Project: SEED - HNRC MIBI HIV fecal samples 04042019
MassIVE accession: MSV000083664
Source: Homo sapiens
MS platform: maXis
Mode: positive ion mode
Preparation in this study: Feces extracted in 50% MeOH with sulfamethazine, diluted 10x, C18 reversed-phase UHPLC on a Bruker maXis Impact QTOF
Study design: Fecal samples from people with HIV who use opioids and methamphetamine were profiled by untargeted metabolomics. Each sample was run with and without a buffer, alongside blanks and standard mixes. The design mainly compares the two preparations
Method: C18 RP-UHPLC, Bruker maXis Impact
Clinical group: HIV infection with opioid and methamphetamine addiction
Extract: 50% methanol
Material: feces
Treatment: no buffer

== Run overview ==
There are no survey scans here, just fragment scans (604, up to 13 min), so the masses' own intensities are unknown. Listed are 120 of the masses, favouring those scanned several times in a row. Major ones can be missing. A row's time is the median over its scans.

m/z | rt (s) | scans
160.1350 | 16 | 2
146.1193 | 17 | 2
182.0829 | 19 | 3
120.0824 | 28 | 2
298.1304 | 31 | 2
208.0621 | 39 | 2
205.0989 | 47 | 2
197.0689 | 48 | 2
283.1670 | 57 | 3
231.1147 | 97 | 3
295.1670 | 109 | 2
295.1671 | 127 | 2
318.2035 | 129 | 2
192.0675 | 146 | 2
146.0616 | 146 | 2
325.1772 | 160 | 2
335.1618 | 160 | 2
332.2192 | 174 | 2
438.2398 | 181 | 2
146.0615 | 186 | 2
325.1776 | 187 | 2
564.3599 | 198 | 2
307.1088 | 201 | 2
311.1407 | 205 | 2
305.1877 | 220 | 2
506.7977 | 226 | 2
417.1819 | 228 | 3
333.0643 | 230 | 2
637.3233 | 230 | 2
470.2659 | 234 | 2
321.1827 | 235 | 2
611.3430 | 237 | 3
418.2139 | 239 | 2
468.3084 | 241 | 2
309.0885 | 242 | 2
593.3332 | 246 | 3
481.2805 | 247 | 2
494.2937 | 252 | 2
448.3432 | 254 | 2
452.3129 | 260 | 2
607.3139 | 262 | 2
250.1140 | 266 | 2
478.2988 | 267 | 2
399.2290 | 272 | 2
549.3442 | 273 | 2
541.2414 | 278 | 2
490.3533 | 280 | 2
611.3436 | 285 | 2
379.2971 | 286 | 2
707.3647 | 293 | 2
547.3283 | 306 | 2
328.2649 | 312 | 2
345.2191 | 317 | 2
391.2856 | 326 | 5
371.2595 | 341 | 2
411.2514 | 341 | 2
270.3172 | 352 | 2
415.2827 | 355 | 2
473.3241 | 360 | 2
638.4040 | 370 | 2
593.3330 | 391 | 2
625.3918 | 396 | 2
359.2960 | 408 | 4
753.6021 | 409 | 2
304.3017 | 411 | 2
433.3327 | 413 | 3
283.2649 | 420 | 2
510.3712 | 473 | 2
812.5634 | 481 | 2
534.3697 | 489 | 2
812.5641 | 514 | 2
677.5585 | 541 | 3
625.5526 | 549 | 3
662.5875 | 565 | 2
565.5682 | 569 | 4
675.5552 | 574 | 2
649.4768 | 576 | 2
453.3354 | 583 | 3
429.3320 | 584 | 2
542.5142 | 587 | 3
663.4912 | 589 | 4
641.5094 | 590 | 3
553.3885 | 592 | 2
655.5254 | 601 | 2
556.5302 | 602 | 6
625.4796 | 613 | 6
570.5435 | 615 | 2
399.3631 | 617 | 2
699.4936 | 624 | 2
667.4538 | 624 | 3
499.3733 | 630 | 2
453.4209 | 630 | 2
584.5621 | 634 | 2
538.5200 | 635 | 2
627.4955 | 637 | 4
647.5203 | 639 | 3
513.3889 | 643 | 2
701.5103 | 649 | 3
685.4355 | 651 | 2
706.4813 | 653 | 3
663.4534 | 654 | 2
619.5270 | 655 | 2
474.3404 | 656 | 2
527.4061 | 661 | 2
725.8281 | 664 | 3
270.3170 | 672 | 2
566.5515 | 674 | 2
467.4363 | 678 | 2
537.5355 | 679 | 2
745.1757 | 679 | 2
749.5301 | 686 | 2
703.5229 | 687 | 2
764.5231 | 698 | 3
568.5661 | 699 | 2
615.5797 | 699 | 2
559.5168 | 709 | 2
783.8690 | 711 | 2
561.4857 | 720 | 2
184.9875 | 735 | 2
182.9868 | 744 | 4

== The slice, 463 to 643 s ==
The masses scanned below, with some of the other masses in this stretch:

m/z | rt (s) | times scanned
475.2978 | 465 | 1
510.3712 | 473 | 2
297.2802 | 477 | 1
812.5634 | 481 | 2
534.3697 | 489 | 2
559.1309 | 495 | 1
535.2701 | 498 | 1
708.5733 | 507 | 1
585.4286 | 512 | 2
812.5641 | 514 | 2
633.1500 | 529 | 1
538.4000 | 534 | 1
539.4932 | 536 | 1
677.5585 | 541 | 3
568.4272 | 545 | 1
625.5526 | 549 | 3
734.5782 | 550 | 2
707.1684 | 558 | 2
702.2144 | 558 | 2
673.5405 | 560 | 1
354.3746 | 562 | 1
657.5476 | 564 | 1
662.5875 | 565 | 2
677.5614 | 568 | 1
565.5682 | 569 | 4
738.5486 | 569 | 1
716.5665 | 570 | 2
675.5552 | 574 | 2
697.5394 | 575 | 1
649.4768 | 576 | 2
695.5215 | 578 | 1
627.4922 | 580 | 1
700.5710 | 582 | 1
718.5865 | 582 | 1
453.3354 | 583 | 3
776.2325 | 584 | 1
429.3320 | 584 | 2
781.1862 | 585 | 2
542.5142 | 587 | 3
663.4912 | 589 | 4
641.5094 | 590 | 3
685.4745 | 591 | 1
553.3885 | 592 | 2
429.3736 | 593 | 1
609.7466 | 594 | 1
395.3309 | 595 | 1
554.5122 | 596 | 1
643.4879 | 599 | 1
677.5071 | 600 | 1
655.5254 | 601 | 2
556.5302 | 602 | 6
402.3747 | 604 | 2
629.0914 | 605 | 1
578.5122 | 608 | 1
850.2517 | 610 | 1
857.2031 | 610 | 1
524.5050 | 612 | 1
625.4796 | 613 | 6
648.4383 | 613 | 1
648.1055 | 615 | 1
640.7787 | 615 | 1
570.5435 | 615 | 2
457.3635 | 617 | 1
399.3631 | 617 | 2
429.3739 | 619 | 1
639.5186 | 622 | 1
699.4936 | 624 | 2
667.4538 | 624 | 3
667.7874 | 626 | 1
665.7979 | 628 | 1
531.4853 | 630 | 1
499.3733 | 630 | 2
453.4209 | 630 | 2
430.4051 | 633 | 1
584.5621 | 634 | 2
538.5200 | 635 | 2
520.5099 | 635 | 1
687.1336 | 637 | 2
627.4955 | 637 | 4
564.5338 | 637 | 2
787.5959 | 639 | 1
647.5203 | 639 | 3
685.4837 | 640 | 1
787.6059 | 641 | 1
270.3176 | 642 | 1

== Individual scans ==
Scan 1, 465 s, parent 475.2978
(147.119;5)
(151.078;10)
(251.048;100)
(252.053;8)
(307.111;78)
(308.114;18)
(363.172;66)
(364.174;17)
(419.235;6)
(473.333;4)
Ion C28H44O4P+, likely [M+H]+ of C28H43O4P; structure open. Class: Organic phosphoric acids and derivatives.
Assigned peaks:
- 147.119: C11H15+
- 251.048: C12H12O4P+
- 307.111: C16H20O4P+ loss of C12H24
- 419.235: C24H36O4P+ loss of C4H8

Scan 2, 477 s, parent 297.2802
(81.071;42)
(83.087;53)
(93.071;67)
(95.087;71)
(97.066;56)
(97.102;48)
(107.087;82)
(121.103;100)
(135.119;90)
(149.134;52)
A weak lead: FA 18:1 methyl ester, C19H36O2, [M+H]+.
Assigned peaks:
- 81.071: C6H9+
- 83.087: C6H11+
- 93.071: C7H9+
- 95.087: C7H11+
- 97.066: C6H9O+
- 97.102: C7H13+
- 107.087: C8H11+
- 121.103: C9H13+
- 135.119: C10H15+
- 149.134: C11H17+

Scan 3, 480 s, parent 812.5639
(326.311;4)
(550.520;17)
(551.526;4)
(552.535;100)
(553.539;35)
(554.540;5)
Ion C41H83NO12P+, likely [M+H]+ of C41H82NO12P; structure open.

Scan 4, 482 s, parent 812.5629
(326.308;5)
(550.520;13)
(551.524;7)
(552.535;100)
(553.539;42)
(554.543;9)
Ion C41H83NO12P+, likely [M+H]+ of C41H82NO12P; structure open.
Assigned peaks:
- 326.308: C20H40NO2+
- 551.524: C39H67O+

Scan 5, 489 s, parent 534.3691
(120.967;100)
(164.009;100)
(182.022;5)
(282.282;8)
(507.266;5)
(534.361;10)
Ion C29H54NNaO4P+, likely [M+Na]+ of C29H54NO4P; structure open.

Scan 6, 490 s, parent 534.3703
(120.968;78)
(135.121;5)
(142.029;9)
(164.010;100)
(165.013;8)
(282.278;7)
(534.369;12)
Ion C29H54NNaO4P+, likely [M+Na]+ of C29H54NO4P; structure open. Class: Steroids and steroid derivatives.
Chance of each structure for C29H54NO4P [M+Na]+:
- CC(C)CCCC(C)C1CCC2C3CCC4CC(OP(=O)(O)OCCN)CCC4(C)C3CCC12C (in silico): 0.21
- none of these: 0.79
Assigned peaks:
- 164.010: C2H8NNaO4P+
- 534.369: C29H54NNaO4P+ precursor

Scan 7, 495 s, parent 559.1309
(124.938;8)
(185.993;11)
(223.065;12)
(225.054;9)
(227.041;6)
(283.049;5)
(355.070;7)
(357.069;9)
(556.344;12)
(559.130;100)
Reads as siloxane background ion. A better scan would help confirm this.

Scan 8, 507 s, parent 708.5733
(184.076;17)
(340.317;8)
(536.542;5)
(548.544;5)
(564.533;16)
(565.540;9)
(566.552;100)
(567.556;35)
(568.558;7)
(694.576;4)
Ion formula probably C42H78NO7+.
Assigned peaks:
- 184.076: C12H10NO+
- 536.542: C35H70NO2+ loss of C7H8O5
- 548.544: C36H70NO2+ loss of C6H8O5
- 565.540: C40H69O+
- 566.552: C36H72NO3+ loss of C6H6O4

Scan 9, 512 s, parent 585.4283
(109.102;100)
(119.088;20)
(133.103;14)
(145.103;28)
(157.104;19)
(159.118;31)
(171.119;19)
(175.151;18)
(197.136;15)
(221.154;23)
Ion C40H57O3+, likely [M+H]+ of C40H56O3; structure open. Class: Prenol lipids.
Chance of each structure for C40H56O3 [M+H]+:
- Antheraxanthin, CC(C=CC=C(C)C=CC1=C(C)CC(O)CC1(C)C)=CC=CC=C(C)C=CC=C(C)C=CC12OC1(C)CC(O)CC2(C)C: 0.24
- capsanthin, CC(C=CC=C(C)C=CC(=O)C1(C)CC(O)CC1(C)C)=CC=CC=C(C)C=CC=C(C)C=CC1=C(C)CC(O)CC1(C)C: 0.21
- CC(=O)CCCC(C)(C)C(=O)C=CC(C)=CC=CC(C)=CC=CC=C(C)C=CC=C(C)C=CC12OC1(C)CCCC2(C)C: 0.04
- none of these: 0.51
Assigned peaks:
- 109.102: C8H13+
- 119.088: C9H11+
- 133.103: C10H13+
- 145.103: C11H13+
- 157.104: C12H13+
- 159.118: C12H15+
- 171.119: C13H15+
- 175.151: C13H19+
- 197.136: C15H17+
- 221.154: C14H21O2+

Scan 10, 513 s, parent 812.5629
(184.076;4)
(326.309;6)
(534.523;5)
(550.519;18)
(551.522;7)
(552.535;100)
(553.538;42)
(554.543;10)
Ion C41H83NO12P+, likely [M+H]+ of C41H82NO12P; structure open.
Assigned peaks:
- 326.309: C20H40NO2+

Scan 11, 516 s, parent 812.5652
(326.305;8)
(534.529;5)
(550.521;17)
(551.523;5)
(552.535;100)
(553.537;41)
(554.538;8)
Ion C41H83NO12P+, likely [M+H]+ of C41H82NO12P; structure open.
Assigned peaks:
- 534.529: C35H68NO2+

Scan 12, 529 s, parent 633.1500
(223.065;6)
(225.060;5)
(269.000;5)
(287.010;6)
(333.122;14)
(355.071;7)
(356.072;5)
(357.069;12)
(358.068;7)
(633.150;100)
Ion formula probably C27H30NaO16+. A better scan would help confirm this.
Assigned peaks:
- 333.122: C14H21O9+
- 355.071: C15H15O10+
- 633.150: C27H30NaO16+ precursor

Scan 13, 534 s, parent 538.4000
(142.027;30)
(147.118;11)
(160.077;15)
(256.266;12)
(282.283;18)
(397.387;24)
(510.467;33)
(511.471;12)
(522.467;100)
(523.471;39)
Ion formula probably C31H57NO4P+. A better scan would help confirm this. Much of the strong signal is not assigned to this ion.

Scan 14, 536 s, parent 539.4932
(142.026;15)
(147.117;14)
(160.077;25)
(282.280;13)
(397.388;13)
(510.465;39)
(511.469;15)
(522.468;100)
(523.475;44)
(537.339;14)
Losses from the precursor: NH3 to 522.468. Formula candidates: C31H63N4O3+, score 0.45. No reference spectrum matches.

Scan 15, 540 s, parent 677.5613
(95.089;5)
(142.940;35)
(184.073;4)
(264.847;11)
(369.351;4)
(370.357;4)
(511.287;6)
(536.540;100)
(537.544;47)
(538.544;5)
Probably PE-Cer 35:0;O2, C37H77N2O6P, as [M+H]+.

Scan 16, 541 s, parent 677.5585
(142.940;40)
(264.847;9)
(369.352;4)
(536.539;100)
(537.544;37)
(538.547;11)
Reads as inorganic or metal-containing ion.

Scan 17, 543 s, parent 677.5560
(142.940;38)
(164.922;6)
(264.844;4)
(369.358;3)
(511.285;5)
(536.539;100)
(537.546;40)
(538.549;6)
Reads as inorganic or metal-containing ion.

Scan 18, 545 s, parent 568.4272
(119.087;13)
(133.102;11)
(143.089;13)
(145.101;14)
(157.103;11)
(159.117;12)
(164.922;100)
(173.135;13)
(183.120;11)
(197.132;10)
Fragments with one fitting formula: 173.135 C13H17+, 157.103 C12H13+, 119.087 C9H11+. No confident formula. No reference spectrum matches.

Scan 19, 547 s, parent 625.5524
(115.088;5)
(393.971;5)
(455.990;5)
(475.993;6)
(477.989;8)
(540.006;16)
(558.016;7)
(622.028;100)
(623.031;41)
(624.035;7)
The ion is C37H73N2O5+. Much of the strong signal is not assigned to this ion.

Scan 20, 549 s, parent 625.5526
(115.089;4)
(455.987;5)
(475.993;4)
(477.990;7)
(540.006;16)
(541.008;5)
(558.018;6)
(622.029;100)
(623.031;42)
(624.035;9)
The ion is C37H73N2O5+. Much of the strong signal is not assigned to this ion.

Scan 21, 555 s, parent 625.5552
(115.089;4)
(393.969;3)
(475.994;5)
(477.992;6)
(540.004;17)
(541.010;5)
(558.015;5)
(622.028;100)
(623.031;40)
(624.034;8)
The ion is C37H73N2O5+. Much of the strong signal is not assigned to this ion.

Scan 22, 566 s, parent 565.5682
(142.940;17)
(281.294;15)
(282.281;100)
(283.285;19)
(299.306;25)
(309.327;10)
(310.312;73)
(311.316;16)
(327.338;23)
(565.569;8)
[M+H]+ of C36H72N2O2; probably N-[2-(hexadecanoylamino)ethyl]octadecanamide, CCCCCCCCCCCCCCCCCC(=O)NCCNC(=O)CCCCCCCCCCCCCCC or a near isomer. Class: Fatty Acyls.
Assigned peaks:
- 282.281: C18H36NO+
- 299.306: C18H39N2O+
- 309.327: C20H41N2+
- 310.312: C20H40NO+
- 327.338: C20H43N2O+
- 565.569: C36H73N2O2+ precursor

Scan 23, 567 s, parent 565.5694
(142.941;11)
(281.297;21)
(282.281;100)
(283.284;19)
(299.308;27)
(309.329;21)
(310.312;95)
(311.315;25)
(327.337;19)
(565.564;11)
[M+H]+ of C36H72N2O2; probably N-[2-(hexadecanoylamino)ethyl]octadecanamide, CCCCCCCCCCCCCCCCCC(=O)NCCNC(=O)CCCCCCCCCCCCCCC or a near isomer. Class: Fatty Acyls.
Assigned peaks:
- 281.297: C18H37N2+
- 282.281: C18H36NO+
- 299.308: C18H39N2O+
- 309.329: C20H41N2+
- 310.312: C20H40NO+
- 327.337: C20H43N2O+

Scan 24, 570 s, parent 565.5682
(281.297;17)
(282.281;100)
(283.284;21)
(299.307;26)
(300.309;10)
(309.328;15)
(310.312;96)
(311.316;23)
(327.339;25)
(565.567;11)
[M+H]+ of C36H72N2O2; probably N-[2-(hexadecanoylamino)ethyl]octadecanamide, CCCCCCCCCCCCCCCCCC(=O)NCCNC(=O)CCCCCCCCCCCCCCC or a near isomer. Class: Fatty Acyls.
Assigned peaks:
- 281.297: C18H37N2+
- 282.281: C18H36NO+
- 299.307: C18H39N2O+
- 309.328: C20H41N2+
- 310.312: C20H40NO+
- 327.339: C20H43N2O+
- 565.567: C36H73N2O2+ precursor

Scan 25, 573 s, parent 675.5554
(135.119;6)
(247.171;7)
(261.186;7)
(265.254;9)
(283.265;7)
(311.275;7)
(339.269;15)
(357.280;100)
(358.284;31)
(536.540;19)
Ion C42H75O6+, likely [M+H]+ of C42H74O6; structure open. Class: Steroids and steroid derivatives.
Chance of each structure for C42H74O6 [M+H]+:
- CCCCCCC(O)CCCCCCCCCCC(=O)OC1CCC2(C)C(CCC3C2CC(O)C2(C)C(C(C)CCC(=O)O)CCC32)C1 (in silico): 0.08
- CCCCCCC(O)CCCCCCCCCCC(=O)OC1CCC2(C)C(C1)CC(O)C1C2CCC2(C)C(C(C)CCC(=O)O)CCC12 (in silico): 0.06
- none of these: 0.86
Assigned peaks:
- 135.119: C10H15+
- 247.171: C16H23O2+
- 261.186: C17H25O2+
- 265.254: C18H33O+
- 283.265: C18H35O2+
- 311.275: C23H35+
- 339.269: C24H35O+
- 357.280: C24H37O2+

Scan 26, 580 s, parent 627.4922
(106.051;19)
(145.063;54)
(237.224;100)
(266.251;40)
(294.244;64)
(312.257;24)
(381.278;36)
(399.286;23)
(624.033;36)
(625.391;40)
Ion C35H67N2O7+, likely [M+H]+ of C35H66N2O7; structure open. Class: Carboxylic acids and derivatives.
Chance of each structure for C35H66N2O7 [M+H]+:
- NAGlySer 14:0/16:0, CCCCCCCCCCCCCC(=O)OC(CCCCCCCC)CCCCCCC(=O)NCC(=O)NC(CO)C(=O)O: 0.16
- CCCCCCCCCCCCCC(=O)OC(CCCCCCCCCCCCC)CC(=O)NCC(=O)NC(CO)C(=O)O (in silico): 0.09
- CC(C)CCCCCCCCCCC(=O)OC(CCCCCCCCCCC(C)C)CC(=O)NCC(=O)NC(CO)C(=O)O (in silico): 0.06
- none of these: 0.69
Assigned peaks:
- 106.051: C3H8NO3+
- 145.063: C5H9N2O3+
- 237.224: C16H29O+
- 266.251: C17H32NO+
- 294.244: C18H32NO2+
- 312.257: C18H34NO3+
- 381.278: C21H37N2O4+
- 399.286: C21H39N2O5+

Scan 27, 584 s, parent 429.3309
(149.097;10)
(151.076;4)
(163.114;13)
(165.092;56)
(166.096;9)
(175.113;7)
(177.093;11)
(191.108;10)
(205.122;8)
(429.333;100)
Formula candidates: C23H45N2O5+, score 0.12. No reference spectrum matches.

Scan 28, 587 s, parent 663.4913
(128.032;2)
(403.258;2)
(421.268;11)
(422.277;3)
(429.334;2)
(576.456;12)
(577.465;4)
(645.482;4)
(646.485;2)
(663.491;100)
Ion C36H68N2NaO7+, likely [M+Na]+ of C36H68N2O7; structure open. Class: Carboxylic acids and derivatives. A better scan would help confirm this.
Chance of each structure for C36H68N2O7 [M+Na]+:
- CC(C)CCCCCCCCCCCC(=O)OC(CCCCCCCCCCC(C)C)CC(=O)NCC(=O)NC(CO)C(=O)O: 0.28
- NAGlySer 15:0/16:0, CCCCCCCCCCCCCCC(=O)OC(CCCCCCCC)CCCCCCC(=O)NCC(=O)NC(CO)C(=O)O: 0.13
- Topostin D (D640), CCCCCCCCCCCCCC(CC(=O)NCC(=O)NC(CO)C(=O)O)OC(=O)CCCCCCCCCCCC(C)C: 0.10
- none of these: 0.49
Assigned peaks:
- 128.032: C3H7NNaO3+
- 421.268: C21H38N2NaO5+
- 645.482: C36H66N2NaO6+ loss of H2O
- 663.491: C36H68N2NaO7+ precursor

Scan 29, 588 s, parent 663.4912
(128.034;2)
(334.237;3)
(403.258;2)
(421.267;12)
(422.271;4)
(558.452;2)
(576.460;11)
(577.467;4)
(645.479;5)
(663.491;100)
The ion is C36H68N2NaO7+. Class: Carboxylic acids and derivatives.
Assigned peaks:
- 128.034: C3H7NNaO3+
- 334.237: C18H33NNaO3+
- 577.467: C34H61N2O5+
- 663.491: C36H68N2NaO7+ precursor

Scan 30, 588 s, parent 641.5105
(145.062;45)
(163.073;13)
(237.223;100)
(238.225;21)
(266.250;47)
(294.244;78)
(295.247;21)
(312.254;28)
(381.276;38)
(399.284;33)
Elutes with scan 28, and the two masses fit one molecule, C36H68N2O7, as [M+Na]+ there and [M+H]+ here. So this ion is probably C36H69N2O7+.
Chance of each structure for C36H68N2O7 [M+H]+:
- Topostin D (D640), CCCCCCCCCCCCCC(CC(=O)NCC(=O)NC(CO)C(=O)O)OC(=O)CCCCCCCCCCCC(C)C: 0.21
- CC(C)CCCCCCCCCCCC(=O)OC(CCCCCCCCCCC(C)C)CC(=O)NCC(=O)NC(CO)C(=O)O: 0.20
- NAGlySer 15:0/16:0, CCCCCCCCCCCCCCC(=O)OC(CCCCCCCC)CCCCCCC(=O)NCC(=O)NC(CO)C(=O)O: 0.13
- none of these: 0.46
Assigned peaks:
- 145.062: C5H9N2O3+
- 163.073: C5H11N2O4+
- 237.223: C16H29O+
- 266.250: C17H32NO+
- 294.244: C18H32NO2+
- 312.254: C18H34NO3+

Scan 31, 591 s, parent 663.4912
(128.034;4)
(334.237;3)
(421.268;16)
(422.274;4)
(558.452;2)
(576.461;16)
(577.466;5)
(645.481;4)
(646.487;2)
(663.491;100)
Losses from the precursor: H2O to 645.481. Formula candidates: C37H67N4O4S+, score 0.10. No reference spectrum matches.

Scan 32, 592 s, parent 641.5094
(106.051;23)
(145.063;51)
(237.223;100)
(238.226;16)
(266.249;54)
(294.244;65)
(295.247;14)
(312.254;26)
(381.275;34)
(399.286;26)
Comes out with scan 28, and the two masses fit one molecule, C36H68N2O7, as [M+Na]+ there and [M+H]+ here. The ion is then C36H69N2O7+.
Chance of each structure for C36H68N2O7 [M+H]+:
- Topostin D (D640), CCCCCCCCCCCCCC(CC(=O)NCC(=O)NC(CO)C(=O)O)OC(=O)CCCCCCCCCCCC(C)C: 0.21
- CC(C)CCCCCCCCCCCC(=O)OC(CCCCCCCCCCC(C)C)CC(=O)NCC(=O)NC(CO)C(=O)O: 0.20
- NAGlySer 15:0/16:0, CCCCCCCCCCCCCCC(=O)OC(CCCCCCCC)CCCCCCC(=O)NCC(=O)NC(CO)C(=O)O: 0.13
- none of these: 0.46
Assigned peaks:
- 106.051: C3H8NO3+
- 145.063: C5H9N2O3+
- 237.223: C16H29O+
- 266.249: C17H32NO+
- 294.244: C18H32NO2+
- 312.254: C18H34NO3+
- 399.286: C21H39N2O5+

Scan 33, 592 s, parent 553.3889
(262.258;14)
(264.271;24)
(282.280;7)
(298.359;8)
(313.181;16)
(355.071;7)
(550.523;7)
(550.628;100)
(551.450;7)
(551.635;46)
Ion formula probably C30H58NaO5S+. A better scan would help confirm this. Much of the strong signal is not assigned to this ion.

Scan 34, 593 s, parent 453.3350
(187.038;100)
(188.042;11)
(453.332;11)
Ion formula probably C28H46NaO3+.
Chance of each structure for C28H46O3 [M+Na]+:
- Cc1c(O)cc2c(c1C=O)OC(C)(CCCC(C)CCCC(C)CCCC(C)C)CC2: 0.11
- Cc1cc(O)c(C=O)c2c1OC(C)(CCCC(C)CCCC(C)CCCC(C)C)CC2: 0.10
- CC(=O)c1c(O)ccc2c1OC(C)(CCCC(C)CCCC(C)CCCC(C)C)CC2: 0.06
- CC(=O)c1cc2c(cc1O)OC(C)(CCCC(C)CCCC(C)CCCC(C)C)CC2: 0.04
- none of these: 0.69
Assigned peaks:
- 187.038: C9H8NaO3+

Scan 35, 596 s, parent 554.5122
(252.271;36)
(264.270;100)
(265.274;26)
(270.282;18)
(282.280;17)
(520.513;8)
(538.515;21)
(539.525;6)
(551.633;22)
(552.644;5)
Ion C34H68NO4+, likely [M+H]+ of C34H67NO4; structure open. A better scan would help confirm this.
Assigned peaks:
- 252.271: C17H34N+
- 264.270: C18H34N+
- 270.282: C17H36NO+
- 282.280: C18H36NO+

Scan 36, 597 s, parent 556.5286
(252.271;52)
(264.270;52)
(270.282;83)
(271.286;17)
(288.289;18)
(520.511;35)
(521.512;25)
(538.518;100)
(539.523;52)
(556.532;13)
The ion is C34H70NO4+. A better scan would help confirm this.

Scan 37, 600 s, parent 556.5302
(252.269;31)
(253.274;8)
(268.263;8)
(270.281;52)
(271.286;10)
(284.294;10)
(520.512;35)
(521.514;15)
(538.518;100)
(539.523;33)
The ion is C34H70NO4+. A better scan would help confirm this.

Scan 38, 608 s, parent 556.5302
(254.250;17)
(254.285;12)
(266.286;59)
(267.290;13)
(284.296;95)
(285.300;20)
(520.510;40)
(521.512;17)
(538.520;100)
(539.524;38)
Probably Cer 34:0;O3, C34H69NO4, as [M+H]+.
Assigned peaks:
- 254.250: C16H32NO+
- 254.285: C17H36N+
- 266.286: C18H36N+
- 284.296: C18H38NO+
- 520.510: C34H66NO2+ loss of 2 H2O
- 538.520: C34H68NO3+ loss of H2O

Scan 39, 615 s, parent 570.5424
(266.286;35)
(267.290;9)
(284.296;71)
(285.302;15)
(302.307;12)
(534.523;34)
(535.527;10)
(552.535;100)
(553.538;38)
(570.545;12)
The ion is C35H72NO4+. A better scan would help confirm this.

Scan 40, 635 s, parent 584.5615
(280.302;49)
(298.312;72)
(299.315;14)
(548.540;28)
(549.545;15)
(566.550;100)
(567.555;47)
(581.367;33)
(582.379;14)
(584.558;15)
The ion is C36H74NO4+. A better scan would help confirm this.

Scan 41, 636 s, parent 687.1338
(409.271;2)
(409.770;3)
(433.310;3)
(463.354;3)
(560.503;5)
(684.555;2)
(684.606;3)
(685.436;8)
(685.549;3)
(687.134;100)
Reads as inorganic or metal-containing ion. A better scan would help confirm this.

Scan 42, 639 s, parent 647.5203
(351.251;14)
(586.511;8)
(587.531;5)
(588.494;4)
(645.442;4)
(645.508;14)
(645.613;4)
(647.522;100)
Reads as inorganic or metal-containing ion. A better scan would help confirm this.

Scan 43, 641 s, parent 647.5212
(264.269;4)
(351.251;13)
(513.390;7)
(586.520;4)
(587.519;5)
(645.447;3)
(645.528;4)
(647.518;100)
Reads as inorganic or metal-containing ion. A better scan would help confirm this.

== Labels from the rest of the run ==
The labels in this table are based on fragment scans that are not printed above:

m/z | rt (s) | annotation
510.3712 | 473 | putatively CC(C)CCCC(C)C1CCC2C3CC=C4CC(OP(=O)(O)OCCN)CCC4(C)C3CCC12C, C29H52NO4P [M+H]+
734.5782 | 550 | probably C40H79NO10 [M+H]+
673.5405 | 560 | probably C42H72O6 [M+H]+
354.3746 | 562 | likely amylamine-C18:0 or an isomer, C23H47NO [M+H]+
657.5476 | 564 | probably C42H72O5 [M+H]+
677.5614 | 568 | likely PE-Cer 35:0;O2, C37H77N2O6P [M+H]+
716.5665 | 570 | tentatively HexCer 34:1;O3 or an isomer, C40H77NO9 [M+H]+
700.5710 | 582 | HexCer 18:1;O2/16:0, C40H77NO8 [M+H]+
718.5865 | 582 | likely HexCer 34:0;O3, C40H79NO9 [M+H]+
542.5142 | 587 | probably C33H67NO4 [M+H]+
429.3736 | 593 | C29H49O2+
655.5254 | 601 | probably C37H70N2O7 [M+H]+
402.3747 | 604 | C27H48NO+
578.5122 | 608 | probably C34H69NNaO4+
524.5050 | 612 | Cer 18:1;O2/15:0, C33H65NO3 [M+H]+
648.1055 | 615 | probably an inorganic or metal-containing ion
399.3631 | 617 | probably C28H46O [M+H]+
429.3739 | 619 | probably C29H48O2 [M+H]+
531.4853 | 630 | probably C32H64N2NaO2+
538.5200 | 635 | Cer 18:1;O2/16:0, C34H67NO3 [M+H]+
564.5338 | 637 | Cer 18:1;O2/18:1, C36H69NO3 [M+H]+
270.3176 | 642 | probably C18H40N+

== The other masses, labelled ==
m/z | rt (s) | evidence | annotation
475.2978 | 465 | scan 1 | probably C28H43O4P [M+H]+
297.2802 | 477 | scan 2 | tentatively FA 18:1 methyl ester, C19H36O2 [M+H]+
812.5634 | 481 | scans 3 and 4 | probably C41H82NO12P [M+H]+
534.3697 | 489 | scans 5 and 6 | probably C29H54NO4P [M+Na]+
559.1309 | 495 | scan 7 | probably a siloxane background ion
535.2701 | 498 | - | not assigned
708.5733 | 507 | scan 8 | tentatively C42H78NO7+
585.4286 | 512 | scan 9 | probably C40H56O3 [M+H]+
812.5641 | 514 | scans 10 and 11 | probably C41H82NO12P [M+H]+
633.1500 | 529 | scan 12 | tentatively C27H30NaO16+
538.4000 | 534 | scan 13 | tentatively C31H57NO4P+ (the spectrum may be mixed)
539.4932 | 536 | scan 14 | not assigned
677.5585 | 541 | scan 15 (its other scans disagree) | likely PE-Cer 35:0;O2, C37H77N2O6P [M+H]+
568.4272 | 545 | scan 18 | not assigned
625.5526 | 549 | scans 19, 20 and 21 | probably C37H73N2O5+ (the spectrum may be mixed)
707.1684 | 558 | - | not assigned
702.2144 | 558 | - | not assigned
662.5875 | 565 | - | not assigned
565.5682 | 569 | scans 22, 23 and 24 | likely N-[2-(hexadecanoylamino)ethyl]octadecanamide or an isomer, C36H72N2O2 [M+H]+, usually a lab contaminant
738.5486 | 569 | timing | probably [M+Na]+ of the molecule that gives 716.5665 (tentatively HexCer 34:1;O3 or an isomer)
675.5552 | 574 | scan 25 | probably C42H74O6 [M+H]+
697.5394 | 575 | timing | probably [M+Na]+ of the molecule that gives 675.5552 (C42H74O6)
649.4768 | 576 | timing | probably [M+Na]+ of the molecule that gives 627.4922 (C35H66N2O7)
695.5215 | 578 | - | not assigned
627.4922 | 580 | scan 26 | probably C35H66N2O7 [M+H]+
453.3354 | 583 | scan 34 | tentatively C28H46NaO3+
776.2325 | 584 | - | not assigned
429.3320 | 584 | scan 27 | not assigned
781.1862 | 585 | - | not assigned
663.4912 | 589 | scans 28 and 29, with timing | probably [M+Na]+ of the molecule that gives 641.5094 (C36H68N2O7)
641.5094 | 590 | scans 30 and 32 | probably C36H68N2O7 [M+H]+
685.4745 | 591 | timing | probably [M+2Na-H]+ of the molecule that gives 641.5094 (C36H68N2O7)
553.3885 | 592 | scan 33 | tentatively C30H58NaO5S+ (the spectrum may be mixed)
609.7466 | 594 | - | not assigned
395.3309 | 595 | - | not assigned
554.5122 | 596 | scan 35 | probably C34H67NO4 [M+H]+
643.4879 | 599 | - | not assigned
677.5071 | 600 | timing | probably [M+Na]+ of the molecule that gives 655.5254 (C37H70N2O7)
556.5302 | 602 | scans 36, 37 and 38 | likely Cer 34:0;O3, C34H69NO4 [M+H]+
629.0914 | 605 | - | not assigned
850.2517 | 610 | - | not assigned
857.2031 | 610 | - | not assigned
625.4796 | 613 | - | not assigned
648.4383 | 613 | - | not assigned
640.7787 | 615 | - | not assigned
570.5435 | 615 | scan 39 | probably C35H72NO4+
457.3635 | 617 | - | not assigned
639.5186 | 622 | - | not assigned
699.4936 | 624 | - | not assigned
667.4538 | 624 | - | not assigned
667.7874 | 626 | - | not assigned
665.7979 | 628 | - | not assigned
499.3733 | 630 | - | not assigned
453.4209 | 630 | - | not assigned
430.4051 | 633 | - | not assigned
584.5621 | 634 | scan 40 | probably C36H74NO4+
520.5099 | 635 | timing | probably [M+H-H2O]+ of the molecule that gives 538.5200 (Cer 18:1;O2/16:0)
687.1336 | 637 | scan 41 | probably an inorganic or metal-containing ion
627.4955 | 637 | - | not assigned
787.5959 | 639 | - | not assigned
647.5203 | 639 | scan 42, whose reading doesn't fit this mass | not assigned
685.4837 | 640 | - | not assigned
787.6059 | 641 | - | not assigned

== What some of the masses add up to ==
- At 570 s, 2 masses probably come from one molecule, tentatively HexCer 34:1;O3 or an isomer (C40H77NO9): 716.5665 [M+H]+ and 738.5486 [M+Na]+.
- At 574 s, 2 masses probably come from one molecule, C42H74O6: 675.5552 [M+H]+ and 697.5394 [M+Na]+.
- At 580 s, 2 masses probably come from one molecule, C35H66N2O7: 627.4922 [M+H]+ and 649.4768 [M+Na]+.
- At 590 s, 3 masses probably come from one molecule, C36H68N2O7: 641.5094 [M+H]+, 663.4912 [M+Na]+ and 685.4745 [M+2Na-H]+.
- At 601 s, 2 masses probably come from one molecule, C37H70N2O7: 655.5254 [M+H]+ and 677.5071 [M+Na]+.
- At 635 s, 2 masses probably come from one molecule, Cer 18:1;O2/16:0 (C34H67NO3): 538.5200 [M+H]+ and 520.5099 [M+H-H2O]+.